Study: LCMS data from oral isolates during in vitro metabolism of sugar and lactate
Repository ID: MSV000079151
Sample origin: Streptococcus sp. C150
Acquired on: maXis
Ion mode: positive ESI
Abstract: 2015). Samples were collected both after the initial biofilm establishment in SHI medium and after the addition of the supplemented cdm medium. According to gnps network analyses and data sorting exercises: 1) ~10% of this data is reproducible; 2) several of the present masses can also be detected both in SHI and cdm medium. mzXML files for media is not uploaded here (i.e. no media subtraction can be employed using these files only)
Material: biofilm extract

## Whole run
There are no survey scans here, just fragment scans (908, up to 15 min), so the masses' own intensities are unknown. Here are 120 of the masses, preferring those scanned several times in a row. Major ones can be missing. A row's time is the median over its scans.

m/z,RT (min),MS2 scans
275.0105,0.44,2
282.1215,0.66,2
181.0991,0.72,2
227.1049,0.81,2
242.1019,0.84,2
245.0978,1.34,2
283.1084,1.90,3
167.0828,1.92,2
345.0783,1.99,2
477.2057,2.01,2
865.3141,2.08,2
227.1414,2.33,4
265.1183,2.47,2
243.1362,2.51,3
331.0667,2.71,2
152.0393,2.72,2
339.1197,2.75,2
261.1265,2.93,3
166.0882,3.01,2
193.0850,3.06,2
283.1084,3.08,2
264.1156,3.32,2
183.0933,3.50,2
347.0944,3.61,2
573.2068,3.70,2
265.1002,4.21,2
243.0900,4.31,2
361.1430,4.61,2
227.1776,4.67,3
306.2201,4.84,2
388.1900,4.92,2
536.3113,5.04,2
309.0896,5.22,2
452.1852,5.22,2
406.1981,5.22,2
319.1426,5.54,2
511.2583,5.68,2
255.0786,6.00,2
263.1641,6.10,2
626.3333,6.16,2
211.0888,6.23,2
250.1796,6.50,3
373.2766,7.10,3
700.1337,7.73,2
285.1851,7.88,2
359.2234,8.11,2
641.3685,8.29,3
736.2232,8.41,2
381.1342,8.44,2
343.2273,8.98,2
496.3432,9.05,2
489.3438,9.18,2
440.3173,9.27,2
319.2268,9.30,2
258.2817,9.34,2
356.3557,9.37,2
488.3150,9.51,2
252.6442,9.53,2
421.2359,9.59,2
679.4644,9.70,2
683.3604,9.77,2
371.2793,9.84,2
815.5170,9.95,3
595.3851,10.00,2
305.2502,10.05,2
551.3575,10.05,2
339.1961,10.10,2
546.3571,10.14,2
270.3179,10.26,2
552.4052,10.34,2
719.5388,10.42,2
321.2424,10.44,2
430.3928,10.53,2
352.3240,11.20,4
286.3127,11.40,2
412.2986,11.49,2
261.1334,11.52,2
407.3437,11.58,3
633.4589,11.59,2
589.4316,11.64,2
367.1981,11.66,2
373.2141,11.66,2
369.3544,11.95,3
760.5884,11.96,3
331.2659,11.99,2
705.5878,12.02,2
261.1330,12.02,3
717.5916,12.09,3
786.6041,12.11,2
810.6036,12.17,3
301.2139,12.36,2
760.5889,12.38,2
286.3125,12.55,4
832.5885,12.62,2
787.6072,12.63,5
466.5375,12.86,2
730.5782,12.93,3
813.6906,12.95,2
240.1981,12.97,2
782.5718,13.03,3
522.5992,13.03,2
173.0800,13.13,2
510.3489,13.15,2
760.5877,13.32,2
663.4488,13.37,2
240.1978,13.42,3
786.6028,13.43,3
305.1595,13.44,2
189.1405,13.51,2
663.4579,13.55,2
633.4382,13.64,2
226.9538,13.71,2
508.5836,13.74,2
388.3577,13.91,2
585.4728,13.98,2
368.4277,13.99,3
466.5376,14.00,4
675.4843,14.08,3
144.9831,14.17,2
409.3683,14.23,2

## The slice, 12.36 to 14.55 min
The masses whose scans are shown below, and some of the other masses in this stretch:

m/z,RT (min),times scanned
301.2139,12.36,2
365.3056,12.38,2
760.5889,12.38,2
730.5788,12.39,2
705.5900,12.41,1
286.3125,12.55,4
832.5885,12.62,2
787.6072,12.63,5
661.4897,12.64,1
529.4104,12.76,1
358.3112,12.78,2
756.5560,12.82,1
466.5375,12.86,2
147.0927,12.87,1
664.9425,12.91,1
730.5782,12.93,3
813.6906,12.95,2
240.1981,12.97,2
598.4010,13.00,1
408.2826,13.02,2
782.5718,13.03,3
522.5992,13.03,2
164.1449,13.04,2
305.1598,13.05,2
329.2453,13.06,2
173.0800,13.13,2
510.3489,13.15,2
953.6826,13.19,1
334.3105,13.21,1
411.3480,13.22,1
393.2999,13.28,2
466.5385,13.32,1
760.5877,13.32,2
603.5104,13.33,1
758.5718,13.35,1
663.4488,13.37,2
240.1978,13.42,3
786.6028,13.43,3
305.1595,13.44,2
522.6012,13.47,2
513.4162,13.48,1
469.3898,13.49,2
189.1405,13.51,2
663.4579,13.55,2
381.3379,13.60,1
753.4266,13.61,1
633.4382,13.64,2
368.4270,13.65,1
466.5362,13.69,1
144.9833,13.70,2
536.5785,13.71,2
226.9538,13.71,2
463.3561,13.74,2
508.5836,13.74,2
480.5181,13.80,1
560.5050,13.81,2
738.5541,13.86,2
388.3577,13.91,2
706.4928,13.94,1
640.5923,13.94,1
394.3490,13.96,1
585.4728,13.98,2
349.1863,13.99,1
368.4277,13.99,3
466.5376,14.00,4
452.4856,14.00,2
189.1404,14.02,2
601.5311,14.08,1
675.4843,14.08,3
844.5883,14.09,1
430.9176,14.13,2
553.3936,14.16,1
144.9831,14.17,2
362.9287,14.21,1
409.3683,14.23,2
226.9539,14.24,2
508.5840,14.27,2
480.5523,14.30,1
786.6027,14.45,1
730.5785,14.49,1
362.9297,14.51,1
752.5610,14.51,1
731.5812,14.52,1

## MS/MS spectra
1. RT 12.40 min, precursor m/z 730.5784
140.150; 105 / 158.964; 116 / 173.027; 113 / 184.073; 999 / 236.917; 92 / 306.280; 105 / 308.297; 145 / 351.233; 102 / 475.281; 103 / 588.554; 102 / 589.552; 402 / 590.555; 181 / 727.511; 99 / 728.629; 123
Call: Tentative composition C41H81NO7P+. Confidence 0.87.
Assigned peaks: 306.280 C20H36NO+; 308.297 C20H38NO+; 475.281 C24H44O7P+; 589.552 C39H73O3+

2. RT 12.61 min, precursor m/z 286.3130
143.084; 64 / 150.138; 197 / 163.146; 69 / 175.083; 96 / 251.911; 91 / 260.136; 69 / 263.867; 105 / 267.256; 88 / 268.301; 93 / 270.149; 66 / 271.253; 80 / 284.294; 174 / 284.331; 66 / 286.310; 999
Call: Tentative composition C18H40NO+. This scan alone may not settle the call.

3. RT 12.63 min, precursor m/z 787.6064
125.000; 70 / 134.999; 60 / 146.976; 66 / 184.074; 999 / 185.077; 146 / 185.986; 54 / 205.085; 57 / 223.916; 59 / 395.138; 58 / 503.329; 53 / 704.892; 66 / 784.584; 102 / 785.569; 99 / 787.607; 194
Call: Tentative composition C44H85NO8P+. The selected precursor is its M+1 isotope peak. Confidence 0.51.

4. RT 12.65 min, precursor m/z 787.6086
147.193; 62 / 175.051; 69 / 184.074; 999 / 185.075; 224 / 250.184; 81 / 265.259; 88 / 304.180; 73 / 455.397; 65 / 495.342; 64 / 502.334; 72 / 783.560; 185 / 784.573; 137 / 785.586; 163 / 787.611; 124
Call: Tentative composition C44H85NO8P+. The selected precursor is its M+1 isotope peak. Confidence 0.68.

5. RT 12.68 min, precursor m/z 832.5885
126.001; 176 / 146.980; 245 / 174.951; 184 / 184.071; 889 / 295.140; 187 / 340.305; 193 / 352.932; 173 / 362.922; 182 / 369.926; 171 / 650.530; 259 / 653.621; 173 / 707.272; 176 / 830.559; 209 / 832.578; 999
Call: A weak lead: PC 40:7, C48H82NO8P, [M+H]+.

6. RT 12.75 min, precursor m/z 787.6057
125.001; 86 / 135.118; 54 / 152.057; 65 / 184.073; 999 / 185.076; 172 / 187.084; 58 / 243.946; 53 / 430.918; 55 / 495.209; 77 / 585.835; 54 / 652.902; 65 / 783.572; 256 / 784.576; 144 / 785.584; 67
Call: Tentative composition C44H85NO8P+. The selected precursor is its M+1 isotope peak. Confidence 0.77.

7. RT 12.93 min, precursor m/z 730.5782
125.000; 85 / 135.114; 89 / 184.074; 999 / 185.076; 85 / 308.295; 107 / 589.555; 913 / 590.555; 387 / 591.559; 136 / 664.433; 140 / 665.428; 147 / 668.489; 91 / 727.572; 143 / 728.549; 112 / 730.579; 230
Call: Tentative composition C41H81NO7P+. Confidence 0.83. Likely class: Glycerophospholipids.
Assigned peaks: 125.000 C2H6O4P+; 308.295 C20H38NO+; 589.555 C39H73O3+; 730.579 C41H81NO7P+ (precursor)

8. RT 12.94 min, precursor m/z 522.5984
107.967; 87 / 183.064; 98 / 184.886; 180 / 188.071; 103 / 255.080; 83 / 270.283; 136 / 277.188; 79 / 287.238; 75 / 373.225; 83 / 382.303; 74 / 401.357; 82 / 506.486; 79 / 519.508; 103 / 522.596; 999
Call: Tentative composition C36H76N+. This scan alone may not settle the call.

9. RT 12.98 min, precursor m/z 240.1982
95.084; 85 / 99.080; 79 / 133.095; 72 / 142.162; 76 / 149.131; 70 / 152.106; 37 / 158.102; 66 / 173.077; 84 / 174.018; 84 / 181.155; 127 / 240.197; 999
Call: Tentative composition C14H26NO2+. This scan alone may not settle the call.

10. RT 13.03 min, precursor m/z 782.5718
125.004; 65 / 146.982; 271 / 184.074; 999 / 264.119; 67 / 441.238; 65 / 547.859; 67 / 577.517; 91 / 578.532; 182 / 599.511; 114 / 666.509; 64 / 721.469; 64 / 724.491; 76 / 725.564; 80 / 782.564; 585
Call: Likely the lipid PC 36:4 (C44H80NO8P, [M+H]+). Confidence 0.90.
Assigned peaks: 441.238 C23H38O6P+; 577.517 C37H69O4+; 724.491 C40H71NO8P+ (loss of C4H10); 782.564 C44H81NO8P+ (precursor)

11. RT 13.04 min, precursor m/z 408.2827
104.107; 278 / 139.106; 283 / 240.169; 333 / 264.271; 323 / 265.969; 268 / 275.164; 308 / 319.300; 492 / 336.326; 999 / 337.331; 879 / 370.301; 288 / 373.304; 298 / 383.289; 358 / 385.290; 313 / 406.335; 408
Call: Low-mass fragments fit 104.107 C5H14NO+. Commonly read as 104.107 (choline), though other structures fit.

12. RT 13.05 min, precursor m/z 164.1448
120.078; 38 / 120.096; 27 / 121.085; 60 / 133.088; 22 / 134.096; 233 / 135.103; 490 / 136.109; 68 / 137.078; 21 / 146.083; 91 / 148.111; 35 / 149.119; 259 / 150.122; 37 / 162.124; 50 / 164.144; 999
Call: Likely formula C11H17N ([M+H]+, ion C11H18N+). Confidence 0.78.
Assigned peaks: 134.096 C9H12N+ (loss of C2H6); 148.111 C10H14N+ (loss of CH4); 164.144 C11H18N+ (precursor)

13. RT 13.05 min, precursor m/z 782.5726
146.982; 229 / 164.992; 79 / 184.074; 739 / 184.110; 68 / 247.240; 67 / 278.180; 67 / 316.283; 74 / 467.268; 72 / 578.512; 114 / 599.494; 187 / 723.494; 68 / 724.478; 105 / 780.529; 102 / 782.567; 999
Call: Likely the lipid PC 36:4 (C44H80NO8P, [M+H]+). Confidence 0.82.
Assigned peaks: 146.982 C4H4O4P+; 247.240 C18H31+; 316.283 C18H38NO3+; 578.512 C36H68NO4+; 723.494 C41H72O8P+ (loss of C3H9N); 782.567 C44H81NO8P+ (precursor)

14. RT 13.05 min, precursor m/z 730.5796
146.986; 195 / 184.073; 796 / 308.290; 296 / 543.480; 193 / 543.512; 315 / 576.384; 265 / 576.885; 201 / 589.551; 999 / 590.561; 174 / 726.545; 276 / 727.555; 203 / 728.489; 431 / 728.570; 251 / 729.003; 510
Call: Likely the lipid PE O-36:2 (C41H80NO7P, [M+H]+).

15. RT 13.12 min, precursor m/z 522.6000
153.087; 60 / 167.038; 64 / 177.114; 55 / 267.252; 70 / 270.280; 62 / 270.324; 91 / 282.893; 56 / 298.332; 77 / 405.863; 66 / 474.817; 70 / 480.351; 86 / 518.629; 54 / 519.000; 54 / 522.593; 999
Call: Tentative composition C36H76N+. This scan alone may not settle the call.

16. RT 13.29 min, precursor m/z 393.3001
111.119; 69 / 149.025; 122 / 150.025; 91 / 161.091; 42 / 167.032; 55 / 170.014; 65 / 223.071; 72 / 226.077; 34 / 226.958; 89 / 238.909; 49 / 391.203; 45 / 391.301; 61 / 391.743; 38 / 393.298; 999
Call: Tentative composition C22H42NaO4+. This scan alone may not settle the call.

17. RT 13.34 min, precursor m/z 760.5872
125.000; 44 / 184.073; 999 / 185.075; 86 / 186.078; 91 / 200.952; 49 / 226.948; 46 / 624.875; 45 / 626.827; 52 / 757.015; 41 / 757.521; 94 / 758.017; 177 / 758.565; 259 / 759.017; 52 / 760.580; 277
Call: [M+H]+ of PC 34:1, C42H82NO8P. Confidence 0.96.
Assigned peaks: 125.000 C2H6O4P+; 760.580 C42H83NO8P+ (precursor)

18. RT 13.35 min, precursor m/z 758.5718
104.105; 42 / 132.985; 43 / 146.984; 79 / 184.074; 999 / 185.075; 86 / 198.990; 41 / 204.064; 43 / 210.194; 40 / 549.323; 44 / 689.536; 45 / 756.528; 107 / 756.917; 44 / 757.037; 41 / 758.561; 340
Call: [M+H]+ of PC 34:2, C42H80NO8P. Confidence 0.97.
Assigned peaks: 146.984 C4H4O4P+; 758.561 C42H81NO8P+ (precursor)

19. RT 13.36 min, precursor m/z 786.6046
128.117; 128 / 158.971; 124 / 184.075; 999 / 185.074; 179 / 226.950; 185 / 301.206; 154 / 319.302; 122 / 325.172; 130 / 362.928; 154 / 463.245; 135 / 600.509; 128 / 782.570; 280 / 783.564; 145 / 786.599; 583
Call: Tentative composition C44H85NO8P+. Confidence 0.75. Likely class: Glycerophospholipids.
Assigned peaks: 319.302 C22H39O+; 463.245 C22H40O8P+; 600.509 C35H71NO4P+; 786.599 C44H85NO8P+ (precursor)

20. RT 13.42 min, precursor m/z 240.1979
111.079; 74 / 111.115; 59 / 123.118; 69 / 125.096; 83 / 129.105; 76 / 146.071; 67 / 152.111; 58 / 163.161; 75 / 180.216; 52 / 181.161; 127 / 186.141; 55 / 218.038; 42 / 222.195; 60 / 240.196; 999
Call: Tentative composition C14H26NO2+. This scan alone may not settle the call.

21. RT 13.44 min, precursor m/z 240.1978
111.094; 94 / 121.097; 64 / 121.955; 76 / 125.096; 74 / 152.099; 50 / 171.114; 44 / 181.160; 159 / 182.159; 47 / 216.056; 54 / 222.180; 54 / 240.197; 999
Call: Tentative composition C14H26NO2+. This scan alone may not settle the call.

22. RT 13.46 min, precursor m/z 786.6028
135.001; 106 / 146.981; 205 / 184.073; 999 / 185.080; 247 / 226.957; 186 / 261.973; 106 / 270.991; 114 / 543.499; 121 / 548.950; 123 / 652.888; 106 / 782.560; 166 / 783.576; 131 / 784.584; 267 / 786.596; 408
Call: Tentative composition C44H85NO8P+.

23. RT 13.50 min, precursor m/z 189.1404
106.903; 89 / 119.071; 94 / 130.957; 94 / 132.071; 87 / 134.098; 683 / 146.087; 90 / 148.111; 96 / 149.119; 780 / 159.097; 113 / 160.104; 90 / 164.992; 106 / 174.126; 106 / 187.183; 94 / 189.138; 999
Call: Composition C12H17N2+; not identified further. This scan alone may not settle the call. Confidence 0.96.
Assigned peaks: 134.098 C9H12N+ (loss of C3H5N); 148.111 C10H14N+ (loss of C2H3N); 189.138 C12H17N2+ (precursor)

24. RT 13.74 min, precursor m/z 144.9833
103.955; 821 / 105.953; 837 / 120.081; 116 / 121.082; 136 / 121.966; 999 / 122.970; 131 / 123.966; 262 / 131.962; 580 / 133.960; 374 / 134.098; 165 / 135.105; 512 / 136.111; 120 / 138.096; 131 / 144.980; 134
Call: Reads as inorganic or metal-containing ion. Confidence 0.80.

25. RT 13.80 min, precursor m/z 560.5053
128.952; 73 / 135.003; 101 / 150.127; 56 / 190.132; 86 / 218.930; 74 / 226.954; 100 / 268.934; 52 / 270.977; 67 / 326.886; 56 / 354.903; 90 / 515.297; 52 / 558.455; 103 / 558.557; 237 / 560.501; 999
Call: Composition C34H67NNaO3+; not identified further. Another ion of the same compound would help confirm this.

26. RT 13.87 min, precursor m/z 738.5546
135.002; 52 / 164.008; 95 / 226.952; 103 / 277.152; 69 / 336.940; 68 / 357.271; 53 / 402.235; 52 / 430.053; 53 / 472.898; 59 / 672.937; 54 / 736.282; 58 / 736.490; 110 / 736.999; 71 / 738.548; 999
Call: Composition C40H77NNaO9+; not identified further. Another ion of the same compound would help confirm this.

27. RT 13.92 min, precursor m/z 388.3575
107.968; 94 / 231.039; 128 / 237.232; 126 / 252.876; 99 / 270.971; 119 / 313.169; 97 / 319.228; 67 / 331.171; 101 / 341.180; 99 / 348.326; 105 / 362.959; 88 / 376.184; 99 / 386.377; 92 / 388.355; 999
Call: Tentative composition C24H47NNaO+. Another ion of the same compound would help confirm this.

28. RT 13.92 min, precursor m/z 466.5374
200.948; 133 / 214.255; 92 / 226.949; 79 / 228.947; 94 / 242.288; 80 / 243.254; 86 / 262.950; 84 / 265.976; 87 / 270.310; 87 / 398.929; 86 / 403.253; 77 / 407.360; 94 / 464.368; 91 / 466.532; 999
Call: Tentative composition C32H68N+.

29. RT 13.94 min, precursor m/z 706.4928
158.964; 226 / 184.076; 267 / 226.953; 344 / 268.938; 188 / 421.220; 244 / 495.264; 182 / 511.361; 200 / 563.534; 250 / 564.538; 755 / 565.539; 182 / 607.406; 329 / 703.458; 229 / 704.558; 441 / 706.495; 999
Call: Unknown.

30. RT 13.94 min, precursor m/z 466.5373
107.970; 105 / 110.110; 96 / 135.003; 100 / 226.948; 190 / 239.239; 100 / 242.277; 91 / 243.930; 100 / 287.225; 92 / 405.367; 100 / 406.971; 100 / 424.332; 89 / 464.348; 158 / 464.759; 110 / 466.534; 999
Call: Tentative composition C32H68N+. This scan alone may not settle the call.

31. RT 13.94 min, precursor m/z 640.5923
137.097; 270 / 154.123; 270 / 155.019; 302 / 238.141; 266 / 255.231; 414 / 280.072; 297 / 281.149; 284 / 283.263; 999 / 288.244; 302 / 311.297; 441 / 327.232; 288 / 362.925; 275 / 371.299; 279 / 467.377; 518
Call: Formula candidates: C39H78NO5+ 0.49.

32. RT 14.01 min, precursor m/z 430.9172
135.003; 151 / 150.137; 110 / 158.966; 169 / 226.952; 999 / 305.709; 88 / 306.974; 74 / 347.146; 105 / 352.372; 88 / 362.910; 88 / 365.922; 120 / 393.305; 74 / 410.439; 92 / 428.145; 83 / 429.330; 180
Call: Reads as salt cluster ion. This scan alone may not settle the call. Confidence 0.74.

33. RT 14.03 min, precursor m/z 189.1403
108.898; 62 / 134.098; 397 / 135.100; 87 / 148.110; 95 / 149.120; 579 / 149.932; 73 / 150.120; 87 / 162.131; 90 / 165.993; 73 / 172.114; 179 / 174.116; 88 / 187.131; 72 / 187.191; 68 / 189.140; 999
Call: Likely formula C12H16N2 ([M+H]+, ion C12H17N2+). Confidence 0.79.
Assigned peaks: 134.098 C9H12N+ (loss of C3H5N); 148.110 C10H14N+ (loss of C2H3N); 189.140 C12H17N2+ (precursor)

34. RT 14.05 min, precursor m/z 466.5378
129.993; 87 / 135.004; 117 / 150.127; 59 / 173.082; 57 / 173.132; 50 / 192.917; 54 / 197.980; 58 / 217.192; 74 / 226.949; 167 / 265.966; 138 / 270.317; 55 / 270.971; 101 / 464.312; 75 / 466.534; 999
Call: Tentative composition C32H68N+. This scan alone may not settle the call.

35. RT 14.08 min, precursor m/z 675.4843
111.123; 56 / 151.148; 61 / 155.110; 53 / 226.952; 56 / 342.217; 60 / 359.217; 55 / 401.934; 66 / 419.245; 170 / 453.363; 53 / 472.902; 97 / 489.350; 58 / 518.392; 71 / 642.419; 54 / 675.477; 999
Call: Low-mass fragments fit 151.148 C11H19+.

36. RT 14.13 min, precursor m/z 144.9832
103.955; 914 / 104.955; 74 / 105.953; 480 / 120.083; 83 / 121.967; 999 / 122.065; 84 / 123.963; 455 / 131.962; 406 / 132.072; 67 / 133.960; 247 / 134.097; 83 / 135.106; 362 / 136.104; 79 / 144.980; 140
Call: Reads as inorganic or metal-containing ion. Confidence 0.80.

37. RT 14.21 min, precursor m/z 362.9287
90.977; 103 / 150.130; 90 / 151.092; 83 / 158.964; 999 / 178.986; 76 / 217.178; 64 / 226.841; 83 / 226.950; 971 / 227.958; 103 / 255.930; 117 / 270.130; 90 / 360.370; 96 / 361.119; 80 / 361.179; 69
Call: Reads as salt cluster ion. Confidence 0.80.

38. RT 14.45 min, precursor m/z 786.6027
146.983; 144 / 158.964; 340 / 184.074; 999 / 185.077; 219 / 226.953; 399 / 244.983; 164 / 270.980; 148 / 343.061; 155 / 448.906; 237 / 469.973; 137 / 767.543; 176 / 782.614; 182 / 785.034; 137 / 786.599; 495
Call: Tentative composition C44H85NO8P+. Much of the strong signal is not assigned to this ion.

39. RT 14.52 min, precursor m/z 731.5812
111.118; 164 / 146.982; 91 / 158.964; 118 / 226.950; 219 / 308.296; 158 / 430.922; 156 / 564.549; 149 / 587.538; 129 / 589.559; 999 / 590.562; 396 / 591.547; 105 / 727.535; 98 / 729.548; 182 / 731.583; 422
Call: Tentative composition C41H81NO7P+. The selected precursor is its M+1 isotope peak. Confidence 0.74.

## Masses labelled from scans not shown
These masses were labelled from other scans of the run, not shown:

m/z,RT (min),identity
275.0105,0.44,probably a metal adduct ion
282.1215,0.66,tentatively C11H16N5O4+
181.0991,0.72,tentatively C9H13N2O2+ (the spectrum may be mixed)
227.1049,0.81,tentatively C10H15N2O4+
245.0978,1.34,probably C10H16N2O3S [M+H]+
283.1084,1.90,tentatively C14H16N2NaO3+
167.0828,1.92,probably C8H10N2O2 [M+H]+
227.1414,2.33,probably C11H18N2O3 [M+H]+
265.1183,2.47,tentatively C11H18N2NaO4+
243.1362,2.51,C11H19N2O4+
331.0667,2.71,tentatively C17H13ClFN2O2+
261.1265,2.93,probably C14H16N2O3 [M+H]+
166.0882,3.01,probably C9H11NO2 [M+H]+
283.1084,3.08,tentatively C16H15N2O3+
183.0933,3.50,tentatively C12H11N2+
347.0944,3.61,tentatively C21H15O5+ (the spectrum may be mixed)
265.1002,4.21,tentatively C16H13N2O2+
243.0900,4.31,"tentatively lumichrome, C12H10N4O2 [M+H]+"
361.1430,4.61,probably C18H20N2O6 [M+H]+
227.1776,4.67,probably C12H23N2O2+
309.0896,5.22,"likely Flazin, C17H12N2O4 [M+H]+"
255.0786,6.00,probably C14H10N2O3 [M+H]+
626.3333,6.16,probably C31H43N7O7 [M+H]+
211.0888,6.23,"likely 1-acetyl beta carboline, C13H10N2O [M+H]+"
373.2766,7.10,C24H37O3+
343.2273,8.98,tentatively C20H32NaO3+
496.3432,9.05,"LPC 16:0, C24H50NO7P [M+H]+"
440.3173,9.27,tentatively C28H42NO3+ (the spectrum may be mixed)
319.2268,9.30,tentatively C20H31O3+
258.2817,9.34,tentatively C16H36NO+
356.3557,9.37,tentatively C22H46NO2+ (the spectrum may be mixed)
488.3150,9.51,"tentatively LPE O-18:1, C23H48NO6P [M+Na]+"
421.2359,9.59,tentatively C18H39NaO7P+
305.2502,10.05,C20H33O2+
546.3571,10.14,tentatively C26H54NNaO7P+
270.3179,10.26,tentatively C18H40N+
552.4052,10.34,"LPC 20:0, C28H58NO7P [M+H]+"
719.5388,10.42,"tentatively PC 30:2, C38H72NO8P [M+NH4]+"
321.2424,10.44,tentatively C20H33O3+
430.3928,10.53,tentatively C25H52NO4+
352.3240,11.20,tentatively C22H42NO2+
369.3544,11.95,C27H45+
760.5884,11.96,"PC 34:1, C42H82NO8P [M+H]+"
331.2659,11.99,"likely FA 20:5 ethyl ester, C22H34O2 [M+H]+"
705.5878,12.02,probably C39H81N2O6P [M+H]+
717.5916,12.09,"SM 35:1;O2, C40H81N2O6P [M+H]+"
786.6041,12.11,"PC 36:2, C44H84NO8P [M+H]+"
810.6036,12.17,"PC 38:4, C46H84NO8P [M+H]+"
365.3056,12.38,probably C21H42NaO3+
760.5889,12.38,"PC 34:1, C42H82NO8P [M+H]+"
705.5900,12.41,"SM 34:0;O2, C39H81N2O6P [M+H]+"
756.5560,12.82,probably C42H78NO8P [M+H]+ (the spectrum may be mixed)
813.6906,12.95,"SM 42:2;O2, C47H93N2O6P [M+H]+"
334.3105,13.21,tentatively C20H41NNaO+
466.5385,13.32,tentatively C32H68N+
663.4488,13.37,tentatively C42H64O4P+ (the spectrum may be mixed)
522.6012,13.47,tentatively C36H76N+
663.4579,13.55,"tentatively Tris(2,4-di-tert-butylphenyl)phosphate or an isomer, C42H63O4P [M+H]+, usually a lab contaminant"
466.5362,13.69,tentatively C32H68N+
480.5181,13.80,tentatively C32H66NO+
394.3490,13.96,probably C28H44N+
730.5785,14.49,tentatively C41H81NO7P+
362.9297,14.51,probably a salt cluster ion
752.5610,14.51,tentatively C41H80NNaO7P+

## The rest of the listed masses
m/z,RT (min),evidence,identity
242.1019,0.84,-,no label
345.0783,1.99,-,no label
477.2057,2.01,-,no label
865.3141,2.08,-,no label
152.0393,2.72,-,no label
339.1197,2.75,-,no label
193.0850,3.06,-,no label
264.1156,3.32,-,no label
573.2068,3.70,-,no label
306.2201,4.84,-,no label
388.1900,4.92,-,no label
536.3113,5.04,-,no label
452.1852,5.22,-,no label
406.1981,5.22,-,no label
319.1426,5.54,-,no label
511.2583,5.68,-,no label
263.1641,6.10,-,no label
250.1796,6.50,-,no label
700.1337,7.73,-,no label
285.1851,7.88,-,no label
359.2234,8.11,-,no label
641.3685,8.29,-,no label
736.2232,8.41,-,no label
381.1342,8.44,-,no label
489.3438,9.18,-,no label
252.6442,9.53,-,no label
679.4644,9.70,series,"likely an ethoxylated polymer, in a series 44.026 Da apart in neutral mass"
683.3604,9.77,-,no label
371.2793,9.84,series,"likely an ethoxylated polymer, in a series 44.026 Da apart in neutral mass"
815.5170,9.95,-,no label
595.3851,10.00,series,"likely an ethoxylated polymer, in a series 44.026 Da apart in neutral mass"
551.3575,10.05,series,"likely an ethoxylated polymer, in a series 44.026 Da apart in neutral mass"
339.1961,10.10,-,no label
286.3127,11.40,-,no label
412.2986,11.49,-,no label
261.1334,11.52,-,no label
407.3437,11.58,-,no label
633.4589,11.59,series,"likely an ethoxylated polymer, in a series 44.026 Da apart in neutral mass"
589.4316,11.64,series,"likely an ethoxylated polymer, in a series 44.026 Da apart in neutral mass"
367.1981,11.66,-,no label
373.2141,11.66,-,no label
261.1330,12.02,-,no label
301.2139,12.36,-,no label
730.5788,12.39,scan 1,tentatively C41H81NO7P+
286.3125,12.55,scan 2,tentatively C18H40NO+
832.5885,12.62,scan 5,"tentatively PC 40:7, C48H82NO8P [M+H]+"
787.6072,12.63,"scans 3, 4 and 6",perhaps an isotope peak of C44H85NO8P+
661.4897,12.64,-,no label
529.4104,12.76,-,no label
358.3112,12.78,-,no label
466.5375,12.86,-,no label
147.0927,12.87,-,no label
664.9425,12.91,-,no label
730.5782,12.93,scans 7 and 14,"likely PE O-36:2, C41H80NO7P [M+H]+"
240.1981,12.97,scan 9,tentatively C14H26NO2+
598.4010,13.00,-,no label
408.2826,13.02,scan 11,no label
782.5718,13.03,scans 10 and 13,"likely PC 36:4, C44H80NO8P [M+H]+"
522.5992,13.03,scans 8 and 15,tentatively C36H76N+
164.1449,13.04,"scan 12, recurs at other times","probably C11H17N [M+H]+ (perhaps background, or a peak's tail)"
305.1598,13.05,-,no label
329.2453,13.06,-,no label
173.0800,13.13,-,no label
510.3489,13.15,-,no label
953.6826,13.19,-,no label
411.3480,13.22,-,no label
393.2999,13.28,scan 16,tentatively C22H42NaO4+
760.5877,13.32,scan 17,"PC 34:1, C42H82NO8P [M+H]+"
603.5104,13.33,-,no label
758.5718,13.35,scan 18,"PC 34:2, C42H80NO8P [M+H]+"
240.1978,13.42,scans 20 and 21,tentatively C14H26NO2+
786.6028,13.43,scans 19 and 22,tentatively C44H85NO8P+
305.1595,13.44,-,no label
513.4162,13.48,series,"likely an ethoxylated polymer, in a series 44.026 Da apart in neutral mass"
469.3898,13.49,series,"likely an ethoxylated polymer, in a series 44.026 Da apart in neutral mass"
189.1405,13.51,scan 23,probably C12H17N2+
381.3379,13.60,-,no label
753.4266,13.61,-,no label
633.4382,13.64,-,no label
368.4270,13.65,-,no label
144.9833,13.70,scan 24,probably an inorganic or metal-containing ion
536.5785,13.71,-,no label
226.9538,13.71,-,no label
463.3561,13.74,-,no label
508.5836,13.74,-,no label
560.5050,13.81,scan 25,probably C34H67NNaO3+
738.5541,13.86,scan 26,probably C40H77NNaO9+
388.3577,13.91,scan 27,tentatively C24H47NNaO+
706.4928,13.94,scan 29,no label
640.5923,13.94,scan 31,no label
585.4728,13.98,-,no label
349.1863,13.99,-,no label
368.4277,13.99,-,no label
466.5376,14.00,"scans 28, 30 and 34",tentatively C32H68N+
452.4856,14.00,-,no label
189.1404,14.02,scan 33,probably C12H16N2 [M+H]+
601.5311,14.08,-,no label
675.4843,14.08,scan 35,no label
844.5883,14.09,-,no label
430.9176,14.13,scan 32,probably a salt cluster ion
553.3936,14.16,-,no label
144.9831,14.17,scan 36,probably an inorganic or metal-containing ion
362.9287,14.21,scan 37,probably a salt cluster ion
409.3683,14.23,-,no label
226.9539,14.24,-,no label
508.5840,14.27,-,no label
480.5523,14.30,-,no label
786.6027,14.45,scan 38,tentatively C44H85NO8P+ (the spectrum may be mixed)
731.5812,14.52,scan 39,perhaps an isotope peak of C41H81NO7P+